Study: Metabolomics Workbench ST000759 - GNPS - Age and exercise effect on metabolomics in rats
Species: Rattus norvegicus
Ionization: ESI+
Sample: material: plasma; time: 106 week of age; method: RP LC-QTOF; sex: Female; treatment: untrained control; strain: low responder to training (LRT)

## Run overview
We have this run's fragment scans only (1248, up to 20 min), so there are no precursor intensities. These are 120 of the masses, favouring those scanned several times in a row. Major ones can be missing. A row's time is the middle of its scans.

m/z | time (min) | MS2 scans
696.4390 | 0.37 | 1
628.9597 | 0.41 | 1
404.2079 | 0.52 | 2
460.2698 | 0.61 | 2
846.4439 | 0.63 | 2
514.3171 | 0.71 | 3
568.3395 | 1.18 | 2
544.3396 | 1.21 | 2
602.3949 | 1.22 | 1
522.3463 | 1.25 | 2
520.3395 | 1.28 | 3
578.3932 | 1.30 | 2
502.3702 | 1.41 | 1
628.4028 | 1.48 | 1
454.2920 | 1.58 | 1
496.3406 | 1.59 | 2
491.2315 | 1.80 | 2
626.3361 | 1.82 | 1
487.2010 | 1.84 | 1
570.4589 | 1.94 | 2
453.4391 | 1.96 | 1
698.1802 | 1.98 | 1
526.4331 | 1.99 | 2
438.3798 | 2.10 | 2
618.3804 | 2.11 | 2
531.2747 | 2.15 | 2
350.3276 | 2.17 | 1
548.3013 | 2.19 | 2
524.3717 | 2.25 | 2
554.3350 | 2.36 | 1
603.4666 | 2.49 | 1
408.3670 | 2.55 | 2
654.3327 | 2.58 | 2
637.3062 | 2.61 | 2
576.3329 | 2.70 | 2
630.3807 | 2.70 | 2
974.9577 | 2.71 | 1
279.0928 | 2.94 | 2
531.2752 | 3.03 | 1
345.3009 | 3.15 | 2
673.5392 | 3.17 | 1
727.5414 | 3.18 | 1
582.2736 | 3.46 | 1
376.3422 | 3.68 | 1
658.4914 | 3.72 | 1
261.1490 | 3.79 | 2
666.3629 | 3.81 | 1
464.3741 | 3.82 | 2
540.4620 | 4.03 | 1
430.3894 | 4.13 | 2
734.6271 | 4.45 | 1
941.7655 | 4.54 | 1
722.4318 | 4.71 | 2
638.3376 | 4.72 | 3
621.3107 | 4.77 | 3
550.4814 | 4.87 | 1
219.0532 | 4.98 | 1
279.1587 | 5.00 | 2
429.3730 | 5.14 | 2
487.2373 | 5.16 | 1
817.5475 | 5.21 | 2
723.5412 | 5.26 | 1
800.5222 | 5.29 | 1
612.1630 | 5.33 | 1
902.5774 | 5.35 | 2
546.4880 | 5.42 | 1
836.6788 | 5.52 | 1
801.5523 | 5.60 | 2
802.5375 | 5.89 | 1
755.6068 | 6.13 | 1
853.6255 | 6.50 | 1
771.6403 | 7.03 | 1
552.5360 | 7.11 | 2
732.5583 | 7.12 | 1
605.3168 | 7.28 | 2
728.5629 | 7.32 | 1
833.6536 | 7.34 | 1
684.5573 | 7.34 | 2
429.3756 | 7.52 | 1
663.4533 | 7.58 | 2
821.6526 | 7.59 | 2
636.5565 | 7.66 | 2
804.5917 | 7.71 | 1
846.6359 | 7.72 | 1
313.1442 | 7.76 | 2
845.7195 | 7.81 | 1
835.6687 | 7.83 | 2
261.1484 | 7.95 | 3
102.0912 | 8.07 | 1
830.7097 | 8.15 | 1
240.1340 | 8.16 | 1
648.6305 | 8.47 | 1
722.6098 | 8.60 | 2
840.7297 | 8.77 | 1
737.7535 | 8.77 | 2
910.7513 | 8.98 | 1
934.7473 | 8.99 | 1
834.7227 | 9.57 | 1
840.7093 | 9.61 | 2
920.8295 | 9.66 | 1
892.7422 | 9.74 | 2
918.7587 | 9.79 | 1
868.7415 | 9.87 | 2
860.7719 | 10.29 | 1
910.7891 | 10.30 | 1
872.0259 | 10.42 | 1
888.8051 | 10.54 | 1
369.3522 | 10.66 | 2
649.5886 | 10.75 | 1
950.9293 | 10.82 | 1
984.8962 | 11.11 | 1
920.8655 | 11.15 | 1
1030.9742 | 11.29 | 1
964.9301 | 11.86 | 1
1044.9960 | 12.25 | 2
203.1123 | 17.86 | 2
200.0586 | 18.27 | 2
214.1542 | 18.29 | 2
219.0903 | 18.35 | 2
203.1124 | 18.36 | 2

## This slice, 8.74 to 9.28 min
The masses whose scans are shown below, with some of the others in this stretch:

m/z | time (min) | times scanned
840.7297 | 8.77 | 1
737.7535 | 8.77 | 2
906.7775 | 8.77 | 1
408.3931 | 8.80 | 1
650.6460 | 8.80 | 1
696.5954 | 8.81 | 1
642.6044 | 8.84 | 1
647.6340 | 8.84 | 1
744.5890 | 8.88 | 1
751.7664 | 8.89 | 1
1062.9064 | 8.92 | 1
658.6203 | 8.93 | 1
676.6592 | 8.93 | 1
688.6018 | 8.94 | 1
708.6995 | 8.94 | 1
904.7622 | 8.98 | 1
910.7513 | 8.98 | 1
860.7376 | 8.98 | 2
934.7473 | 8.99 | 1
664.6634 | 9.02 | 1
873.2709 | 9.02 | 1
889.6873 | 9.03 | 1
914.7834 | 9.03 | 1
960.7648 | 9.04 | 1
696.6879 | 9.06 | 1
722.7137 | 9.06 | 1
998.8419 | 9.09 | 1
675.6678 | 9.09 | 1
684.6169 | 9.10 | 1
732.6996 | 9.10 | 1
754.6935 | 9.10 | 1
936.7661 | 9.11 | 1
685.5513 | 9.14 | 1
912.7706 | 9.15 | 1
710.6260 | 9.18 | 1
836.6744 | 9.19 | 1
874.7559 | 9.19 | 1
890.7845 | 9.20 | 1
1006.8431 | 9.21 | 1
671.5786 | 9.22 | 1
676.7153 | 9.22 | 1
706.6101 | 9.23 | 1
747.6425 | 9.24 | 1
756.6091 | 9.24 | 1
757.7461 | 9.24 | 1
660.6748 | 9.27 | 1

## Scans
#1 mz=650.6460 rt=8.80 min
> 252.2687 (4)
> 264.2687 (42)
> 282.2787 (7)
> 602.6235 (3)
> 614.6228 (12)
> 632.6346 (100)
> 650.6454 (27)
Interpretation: Fragments are those of a ceramide. Mass fits Cer 18:1;O2/24:0, C42H83NO3, as [M+H]+. Double-bond positions are not determined.
Peaks: m/z 650.6454 precursor; m/z 632.6346 C42H82NO2+; m/z 614.6228 C42H80NO+; m/z 282.2787 C18H36NO+; m/z 264.2687 C18H34N+; m/z 252.2687 C17H34N+

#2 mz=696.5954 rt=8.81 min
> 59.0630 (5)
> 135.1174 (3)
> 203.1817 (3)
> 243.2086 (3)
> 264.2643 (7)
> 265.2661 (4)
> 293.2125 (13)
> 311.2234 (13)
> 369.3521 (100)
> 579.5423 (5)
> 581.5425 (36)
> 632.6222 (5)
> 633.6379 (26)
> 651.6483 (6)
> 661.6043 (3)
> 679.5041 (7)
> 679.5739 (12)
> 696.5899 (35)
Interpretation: Ion formula probably C45H78NO4+. The call may need more than this one scan.
Peaks: m/z 696.5899 precursor; m/z 369.3521 C27H45+; m/z 311.2234 C18H31O4+; m/z 293.2125 C18H29O3+

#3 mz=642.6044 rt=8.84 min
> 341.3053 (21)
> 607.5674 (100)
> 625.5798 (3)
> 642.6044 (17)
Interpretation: Level 3: DG 18:0_18:0 | C39H76O5 | [M+NH4]+. The spectrum gives chain length, not branching or attachment site.
Peaks: m/z 642.6044 precursor; m/z 607.5674 C39H75O4+; m/z 341.3053 C21H41O3+

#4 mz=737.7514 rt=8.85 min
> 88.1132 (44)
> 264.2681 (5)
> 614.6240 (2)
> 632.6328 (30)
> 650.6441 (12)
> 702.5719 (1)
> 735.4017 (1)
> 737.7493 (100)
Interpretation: Low-mass fragments fit 88.1132 C5H14N+. Tentative formulas, best first: C47H97N2O3+, score 0.40. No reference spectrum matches.

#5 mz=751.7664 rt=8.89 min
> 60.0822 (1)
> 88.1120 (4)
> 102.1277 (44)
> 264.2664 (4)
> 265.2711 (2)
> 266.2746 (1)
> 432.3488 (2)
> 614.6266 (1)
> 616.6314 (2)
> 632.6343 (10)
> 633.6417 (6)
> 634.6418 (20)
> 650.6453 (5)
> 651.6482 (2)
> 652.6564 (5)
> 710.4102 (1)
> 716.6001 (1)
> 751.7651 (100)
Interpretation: Low-mass fragments fit 102.1277 C6H16N+, 88.1120 C5H14N+. Tentative formulas, best first: C48H99N2O3+, score 0.31. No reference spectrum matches.

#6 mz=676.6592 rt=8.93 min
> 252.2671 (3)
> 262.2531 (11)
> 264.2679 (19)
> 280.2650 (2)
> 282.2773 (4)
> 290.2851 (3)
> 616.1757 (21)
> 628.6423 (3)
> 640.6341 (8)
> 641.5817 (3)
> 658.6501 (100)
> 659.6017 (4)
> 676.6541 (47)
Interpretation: A weak lead: Cer 44:2;O2, C44H85NO3, [M+H]+.
Peaks: m/z 676.6541 precursor; m/z 658.6501 C44H84NO2+; m/z 264.2679 C18H34N+; m/z 262.2531 C18H32N+

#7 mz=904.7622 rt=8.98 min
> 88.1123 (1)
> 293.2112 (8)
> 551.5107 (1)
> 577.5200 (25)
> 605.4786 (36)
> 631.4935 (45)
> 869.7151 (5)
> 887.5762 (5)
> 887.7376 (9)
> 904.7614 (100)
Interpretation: C55H98O8, [M+NH4]+: TG 52:4;O2 or an isomer (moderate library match). Only the total of carbons and double bonds is known.
Peaks: m/z 904.7614 precursor; m/z 631.4935 C39H67O6+; m/z 605.4786 C37H65O6+; m/z 577.5200 C37H69O4+; m/z 293.2112 C18H29O3+

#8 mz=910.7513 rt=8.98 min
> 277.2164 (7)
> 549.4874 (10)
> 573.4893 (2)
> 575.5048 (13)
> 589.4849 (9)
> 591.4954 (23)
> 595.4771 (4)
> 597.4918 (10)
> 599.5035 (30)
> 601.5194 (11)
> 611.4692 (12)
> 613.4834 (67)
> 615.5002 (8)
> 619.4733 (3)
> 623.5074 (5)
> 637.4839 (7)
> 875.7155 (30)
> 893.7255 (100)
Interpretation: C57H100NO7+; most likely C57H96O7 as [M+NH4]+. No structure assigned. Likely class: Glycerolipids.
Peaks: m/z 893.7255 C57H97O7+; m/z 875.7155 C57H95O6+; m/z 637.4839 C41H65O5+; m/z 623.5074 C41H67O4+; m/z 615.5002 C39H67O5+; m/z 613.4834 C39H65O5+; m/z 611.4692 C39H63O5+; m/z 601.5194 C39H69O4+; m/z 599.5035 C39H67O4+; m/z 597.4918 C39H65O4+; m/z 591.4954 C37H67O5+; m/z 589.4849 C37H65O5+; m/z 575.5048 C37H67O4+; m/z 549.4874 C35H65O4+; m/z 277.2164 C18H29O2+

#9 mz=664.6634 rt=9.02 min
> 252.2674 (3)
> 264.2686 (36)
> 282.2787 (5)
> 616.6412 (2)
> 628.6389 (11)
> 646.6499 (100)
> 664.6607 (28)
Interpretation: Fragments are those of a ceramide. Mass fits Cer 18:1;O2/25:0, C43H85NO3, as [M+H]+. Double-bond positions are not determined.
Peaks: m/z 664.6607 precursor; m/z 646.6499 C43H84NO2+; m/z 628.6389 C43H82NO+; m/z 282.2787 C18H36NO+; m/z 264.2686 C18H34N+

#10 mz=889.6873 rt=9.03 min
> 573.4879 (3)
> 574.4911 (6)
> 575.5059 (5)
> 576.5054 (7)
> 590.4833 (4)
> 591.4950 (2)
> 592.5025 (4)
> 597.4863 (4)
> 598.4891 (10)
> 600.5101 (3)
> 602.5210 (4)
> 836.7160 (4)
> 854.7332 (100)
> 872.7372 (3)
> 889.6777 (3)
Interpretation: Composition C55H94NaO7+; not identified further. Another ion of the same compound would help confirm this. Some main peaks are unassigned, so the spectrum may be mixed.

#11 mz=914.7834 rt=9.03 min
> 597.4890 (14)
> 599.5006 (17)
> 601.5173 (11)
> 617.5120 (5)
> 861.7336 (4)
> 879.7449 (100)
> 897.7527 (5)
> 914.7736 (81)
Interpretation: Precursor loses H2O + NH3 to 879.7449. Formula: undetermined. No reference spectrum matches. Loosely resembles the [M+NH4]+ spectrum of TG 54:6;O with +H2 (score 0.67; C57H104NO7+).

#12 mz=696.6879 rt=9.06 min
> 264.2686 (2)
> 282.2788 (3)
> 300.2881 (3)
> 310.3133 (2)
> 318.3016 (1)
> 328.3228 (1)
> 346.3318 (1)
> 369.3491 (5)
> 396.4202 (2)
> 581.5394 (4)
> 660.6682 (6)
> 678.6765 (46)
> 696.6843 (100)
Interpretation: A weak lead: Cer 44:0;O3, C44H89NO4, [M+H]+.
Peaks: m/z 696.6843 precursor; m/z 678.6765 C44H88NO3+; m/z 660.6682 C44H86NO2+; m/z 300.2881 C18H38NO2+; m/z 282.2788 C18H36NO+

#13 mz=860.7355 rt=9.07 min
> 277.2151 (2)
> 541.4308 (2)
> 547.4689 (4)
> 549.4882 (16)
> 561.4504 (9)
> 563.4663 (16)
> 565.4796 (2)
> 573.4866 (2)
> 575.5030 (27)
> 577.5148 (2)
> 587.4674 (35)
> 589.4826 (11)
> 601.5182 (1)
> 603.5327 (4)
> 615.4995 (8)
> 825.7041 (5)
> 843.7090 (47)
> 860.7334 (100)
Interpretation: Ion formula probably C53H98NO7+.
Peaks: m/z 860.7334 precursor; m/z 843.7090 C53H95O7+; m/z 615.4995 C39H67O5+; m/z 603.5327 C39H71O4+; m/z 589.4826 C37H65O5+; m/z 587.4674 C37H63O5+; m/z 575.5030 C37H67O4+; m/z 563.4663 C35H63O5+; m/z 561.4504 C35H61O5+; m/z 549.4882 C35H65O4+; m/z 547.4689 C35H63O4+; m/z 277.2151 C18H29O2+

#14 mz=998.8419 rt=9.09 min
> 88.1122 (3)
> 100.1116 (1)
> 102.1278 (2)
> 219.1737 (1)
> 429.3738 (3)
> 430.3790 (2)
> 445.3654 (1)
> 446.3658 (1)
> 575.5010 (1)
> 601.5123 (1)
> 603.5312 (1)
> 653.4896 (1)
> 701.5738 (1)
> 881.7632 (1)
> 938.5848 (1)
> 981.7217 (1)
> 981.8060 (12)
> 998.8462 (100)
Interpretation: Low-mass fragments fit 102.1278 C6H16N+, 100.1116 C6H14N+, 88.1122 C5H14N+. Formula: undetermined. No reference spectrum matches.

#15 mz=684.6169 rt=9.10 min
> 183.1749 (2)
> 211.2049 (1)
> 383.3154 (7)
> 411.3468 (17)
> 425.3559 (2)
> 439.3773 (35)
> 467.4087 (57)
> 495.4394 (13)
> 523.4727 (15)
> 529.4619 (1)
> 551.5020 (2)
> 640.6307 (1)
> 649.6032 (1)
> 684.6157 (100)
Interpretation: Lipid: TG 38:0 (C41H78O6, [M+NH4]+).
Peaks: m/z 684.6157 precursor; m/z 551.5020 C35H67O4+; m/z 523.4727 C33H63O4+; m/z 495.4394 C31H59O4+; m/z 467.4087 C29H55O4+; m/z 439.3773 C27H51O4+; m/z 411.3468 C25H47O4+; m/z 383.3154 C23H43O4+

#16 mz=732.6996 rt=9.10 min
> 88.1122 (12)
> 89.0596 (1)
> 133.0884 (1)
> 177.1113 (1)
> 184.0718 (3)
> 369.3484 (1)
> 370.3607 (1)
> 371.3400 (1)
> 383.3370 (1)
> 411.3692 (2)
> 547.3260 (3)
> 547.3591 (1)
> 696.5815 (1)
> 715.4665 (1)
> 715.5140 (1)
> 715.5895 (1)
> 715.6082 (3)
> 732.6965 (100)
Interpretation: Low-mass fragments fit 89.0596 C4H9O2+, 88.1122 C5H14N+. Formula: undetermined. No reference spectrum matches.

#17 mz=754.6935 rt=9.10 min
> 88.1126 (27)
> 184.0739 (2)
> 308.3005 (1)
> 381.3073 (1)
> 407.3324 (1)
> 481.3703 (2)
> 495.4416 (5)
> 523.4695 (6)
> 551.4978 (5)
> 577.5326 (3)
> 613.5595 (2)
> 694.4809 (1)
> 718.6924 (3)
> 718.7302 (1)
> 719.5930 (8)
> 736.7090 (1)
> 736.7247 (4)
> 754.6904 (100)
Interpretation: Composition C46H92NO6+; not identified further. A better scan would help confirm this.
Peaks: m/z 754.6904 precursor; m/z 523.4695 C33H63O4+; m/z 495.4416 C31H59O4+

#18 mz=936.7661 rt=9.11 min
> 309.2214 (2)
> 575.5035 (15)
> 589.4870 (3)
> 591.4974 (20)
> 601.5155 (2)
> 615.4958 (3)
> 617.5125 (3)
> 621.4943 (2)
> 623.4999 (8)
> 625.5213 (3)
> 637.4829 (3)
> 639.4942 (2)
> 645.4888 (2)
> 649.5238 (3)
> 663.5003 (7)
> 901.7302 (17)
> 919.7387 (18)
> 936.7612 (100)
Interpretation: Ion formula probably C59H102NO7+.
Peaks: m/z 936.7612 precursor; m/z 919.7387 C59H99O7+; m/z 901.7302 C59H97O6+; m/z 663.5003 C43H67O5+; m/z 649.5238 C43H69O4+; m/z 637.4829 C41H65O5+; m/z 625.5213 C41H69O4+; m/z 623.4999 C41H67O4+; m/z 617.5125 C39H69O5+; m/z 615.4958 C39H67O5+; m/z 601.5155 C39H69O4+; m/z 591.4974 C37H67O5+; m/z 575.5035 C37H67O4+; m/z 309.2214 C22H29O+

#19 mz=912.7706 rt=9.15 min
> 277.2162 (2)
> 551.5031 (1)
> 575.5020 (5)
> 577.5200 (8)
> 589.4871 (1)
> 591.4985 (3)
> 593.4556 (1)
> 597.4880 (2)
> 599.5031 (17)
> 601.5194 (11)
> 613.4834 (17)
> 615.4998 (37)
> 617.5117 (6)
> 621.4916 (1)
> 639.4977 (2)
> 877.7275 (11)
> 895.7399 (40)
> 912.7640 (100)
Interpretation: Ion formula probably C57H102NO7+.
Peaks: m/z 912.7640 precursor; m/z 895.7399 C57H99O7+; m/z 877.7275 C57H97O6+; m/z 639.4977 C41H67O5+; m/z 617.5117 C39H69O5+; m/z 615.4998 C39H67O5+; m/z 613.4834 C39H65O5+; m/z 601.5194 C39H69O4+; m/z 599.5031 C39H67O4+; m/z 597.4880 C39H65O4+; m/z 591.4985 C37H67O5+; m/z 577.5200 C37H69O4+; m/z 575.5020 C37H67O4+; m/z 277.2162 C18H29O2+

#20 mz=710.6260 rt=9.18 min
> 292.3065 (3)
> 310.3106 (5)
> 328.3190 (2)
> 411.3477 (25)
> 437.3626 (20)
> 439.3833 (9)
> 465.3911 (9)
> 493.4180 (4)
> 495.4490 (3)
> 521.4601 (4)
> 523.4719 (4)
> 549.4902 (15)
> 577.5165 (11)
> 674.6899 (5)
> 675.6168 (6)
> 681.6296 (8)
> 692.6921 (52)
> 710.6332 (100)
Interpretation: Composition C43H84NO6+; not identified further. Likely class: Glycerolipids.
Peaks: m/z 710.6332 precursor; m/z 675.6168 C43H81NO4+•; m/z 577.5165 C37H69O4+; m/z 549.4902 C35H65O4+; m/z 523.4719 C33H63O4+; m/z 521.4601 C33H61O4+; m/z 465.3911 C29H53O4+; m/z 437.3626 C27H49O4+; m/z 411.3477 C25H47O4+; m/z 310.3106 C20H40NO+

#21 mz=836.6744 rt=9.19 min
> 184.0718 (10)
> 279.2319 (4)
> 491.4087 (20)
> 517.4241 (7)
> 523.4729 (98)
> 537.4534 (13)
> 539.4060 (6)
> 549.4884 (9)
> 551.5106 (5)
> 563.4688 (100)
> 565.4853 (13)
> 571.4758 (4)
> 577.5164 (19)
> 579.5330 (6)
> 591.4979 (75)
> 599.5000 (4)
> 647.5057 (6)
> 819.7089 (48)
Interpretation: Ion formula probably C53H90NO6+.
Peaks: m/z 647.5057 C43H67O4+; m/z 599.5000 C39H67O4+; m/z 591.4979 C37H67O5+; m/z 579.5330 C37H71O4+; m/z 577.5164 C37H69O4+; m/z 565.4853 C35H65O5+; m/z 563.4688 C35H63O5+; m/z 549.4884 C35H65O4+; m/z 537.4534 C33H61O5+; m/z 523.4729 C33H63O4+; m/z 517.4241 C33H57O4+; m/z 491.4087 C31H55O4+; m/z 279.2319 C18H31O2+

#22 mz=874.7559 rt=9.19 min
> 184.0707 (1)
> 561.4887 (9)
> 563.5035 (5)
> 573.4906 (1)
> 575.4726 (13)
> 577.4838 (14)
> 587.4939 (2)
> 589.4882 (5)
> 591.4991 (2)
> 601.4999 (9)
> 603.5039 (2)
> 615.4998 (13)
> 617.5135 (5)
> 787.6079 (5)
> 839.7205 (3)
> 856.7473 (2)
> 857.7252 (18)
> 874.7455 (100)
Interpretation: Ion formula probably C54H100NO7+. Likely class: Glycerolipids.
Peaks: m/z 874.7455 precursor; m/z 857.7252 C54H97O7+; m/z 617.5135 C39H69O5+; m/z 615.4998 C39H67O5+; m/z 591.4991 C37H67O5+; m/z 587.4939 C37H65NO4+•; m/z 577.4838 C36H65O5+; m/z 573.4906 C37H65O4+; m/z 563.5035 C36H67O4+; m/z 561.4887 C36H65O4+

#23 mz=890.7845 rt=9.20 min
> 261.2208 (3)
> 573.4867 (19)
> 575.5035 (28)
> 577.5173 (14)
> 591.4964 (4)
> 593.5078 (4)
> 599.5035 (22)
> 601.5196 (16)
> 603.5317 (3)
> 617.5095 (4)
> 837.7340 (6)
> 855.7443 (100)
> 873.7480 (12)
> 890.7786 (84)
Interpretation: C55H104NO7+; most likely C55H100O7 as [M+NH4]+. No structure assigned. Likely class: Glycerolipids.
Peaks: m/z 890.7786 precursor; m/z 855.7443 C55H99O6+; m/z 837.7340 C55H97O5+; m/z 601.5196 C39H69O4+; m/z 591.4964 C37H67O5+; m/z 577.5173 C37H69O4+; m/z 575.5035 C37H67O4+; m/z 573.4867 C37H65O4+

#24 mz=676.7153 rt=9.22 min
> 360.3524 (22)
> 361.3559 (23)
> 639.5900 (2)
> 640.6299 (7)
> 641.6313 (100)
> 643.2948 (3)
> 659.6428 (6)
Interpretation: Likely inorganic or metal-containing ion.

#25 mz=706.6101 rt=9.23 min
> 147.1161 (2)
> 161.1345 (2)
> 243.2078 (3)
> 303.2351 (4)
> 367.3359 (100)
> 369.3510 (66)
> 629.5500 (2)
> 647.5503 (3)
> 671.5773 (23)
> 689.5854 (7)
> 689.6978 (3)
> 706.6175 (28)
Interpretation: [M+NH4]+ of CE 20:4;O, C47H76O3.
Peaks: m/z 706.6175 precursor; m/z 689.5854 C47H77O3+; m/z 671.5773 C47H75O2+; m/z 369.3510 C27H45+; m/z 367.3359 C27H43+

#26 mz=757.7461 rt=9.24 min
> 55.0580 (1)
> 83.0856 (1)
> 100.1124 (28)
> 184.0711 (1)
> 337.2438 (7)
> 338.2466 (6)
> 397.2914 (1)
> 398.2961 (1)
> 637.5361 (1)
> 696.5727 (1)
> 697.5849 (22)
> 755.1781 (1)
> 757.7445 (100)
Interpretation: Low-mass fragments fit 100.1124 C6H14N+, 83.0856 C6H11+. Formula: undetermined. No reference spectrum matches.

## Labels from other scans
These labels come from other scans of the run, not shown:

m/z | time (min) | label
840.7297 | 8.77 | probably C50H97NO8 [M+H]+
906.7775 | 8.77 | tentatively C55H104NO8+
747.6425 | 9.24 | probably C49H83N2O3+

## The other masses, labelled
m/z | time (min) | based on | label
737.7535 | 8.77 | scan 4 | not assigned
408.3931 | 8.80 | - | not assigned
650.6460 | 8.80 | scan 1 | Cer 18:1;O2/24:0, C42H83NO3 [M+H]+
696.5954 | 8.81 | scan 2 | tentatively C45H78NO4+
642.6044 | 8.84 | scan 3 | DG 18:0_18:0, C39H76O5 [M+NH4]+
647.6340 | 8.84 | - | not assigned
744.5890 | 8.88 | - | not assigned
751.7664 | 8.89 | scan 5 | not assigned
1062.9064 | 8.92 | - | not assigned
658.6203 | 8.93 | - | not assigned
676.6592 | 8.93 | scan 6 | tentatively Cer 44:2;O2, C44H85NO3 [M+H]+
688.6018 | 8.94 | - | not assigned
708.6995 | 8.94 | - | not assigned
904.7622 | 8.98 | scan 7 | tentatively TG 52:4;O2 or an isomer, C55H98O8 [M+NH4]+
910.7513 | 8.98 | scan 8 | probably C57H96O7 [M+NH4]+
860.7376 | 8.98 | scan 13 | tentatively C53H98NO7+
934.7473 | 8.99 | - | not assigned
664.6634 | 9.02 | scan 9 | Cer 18:1;O2/25:0, C43H85NO3 [M+H]+
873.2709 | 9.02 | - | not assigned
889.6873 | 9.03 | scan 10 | probably C55H94NaO7+ (the spectrum may be mixed)
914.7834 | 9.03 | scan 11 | not assigned
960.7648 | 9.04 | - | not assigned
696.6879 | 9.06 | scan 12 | tentatively Cer 44:0;O3, C44H89NO4 [M+H]+
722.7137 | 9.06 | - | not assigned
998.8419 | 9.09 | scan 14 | not assigned
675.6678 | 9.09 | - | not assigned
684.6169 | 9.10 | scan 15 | TG 38:0, C41H78O6 [M+NH4]+
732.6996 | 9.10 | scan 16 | not assigned
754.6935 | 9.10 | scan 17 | probably C46H92NO6+
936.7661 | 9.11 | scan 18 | tentatively C59H102NO7+
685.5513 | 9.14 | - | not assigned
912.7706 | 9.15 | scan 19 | tentatively C57H102NO7+
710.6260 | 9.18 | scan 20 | C43H84NO6+
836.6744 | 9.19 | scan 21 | tentatively C53H90NO6+
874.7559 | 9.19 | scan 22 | tentatively C54H100NO7+
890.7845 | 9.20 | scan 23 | probably C55H100O7 [M+NH4]+
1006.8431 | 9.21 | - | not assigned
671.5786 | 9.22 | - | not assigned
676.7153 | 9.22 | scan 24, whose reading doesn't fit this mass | not assigned
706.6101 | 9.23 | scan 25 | CE 20:4;O, C47H76O3 [M+NH4]+
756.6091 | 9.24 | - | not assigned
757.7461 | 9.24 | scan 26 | not assigned
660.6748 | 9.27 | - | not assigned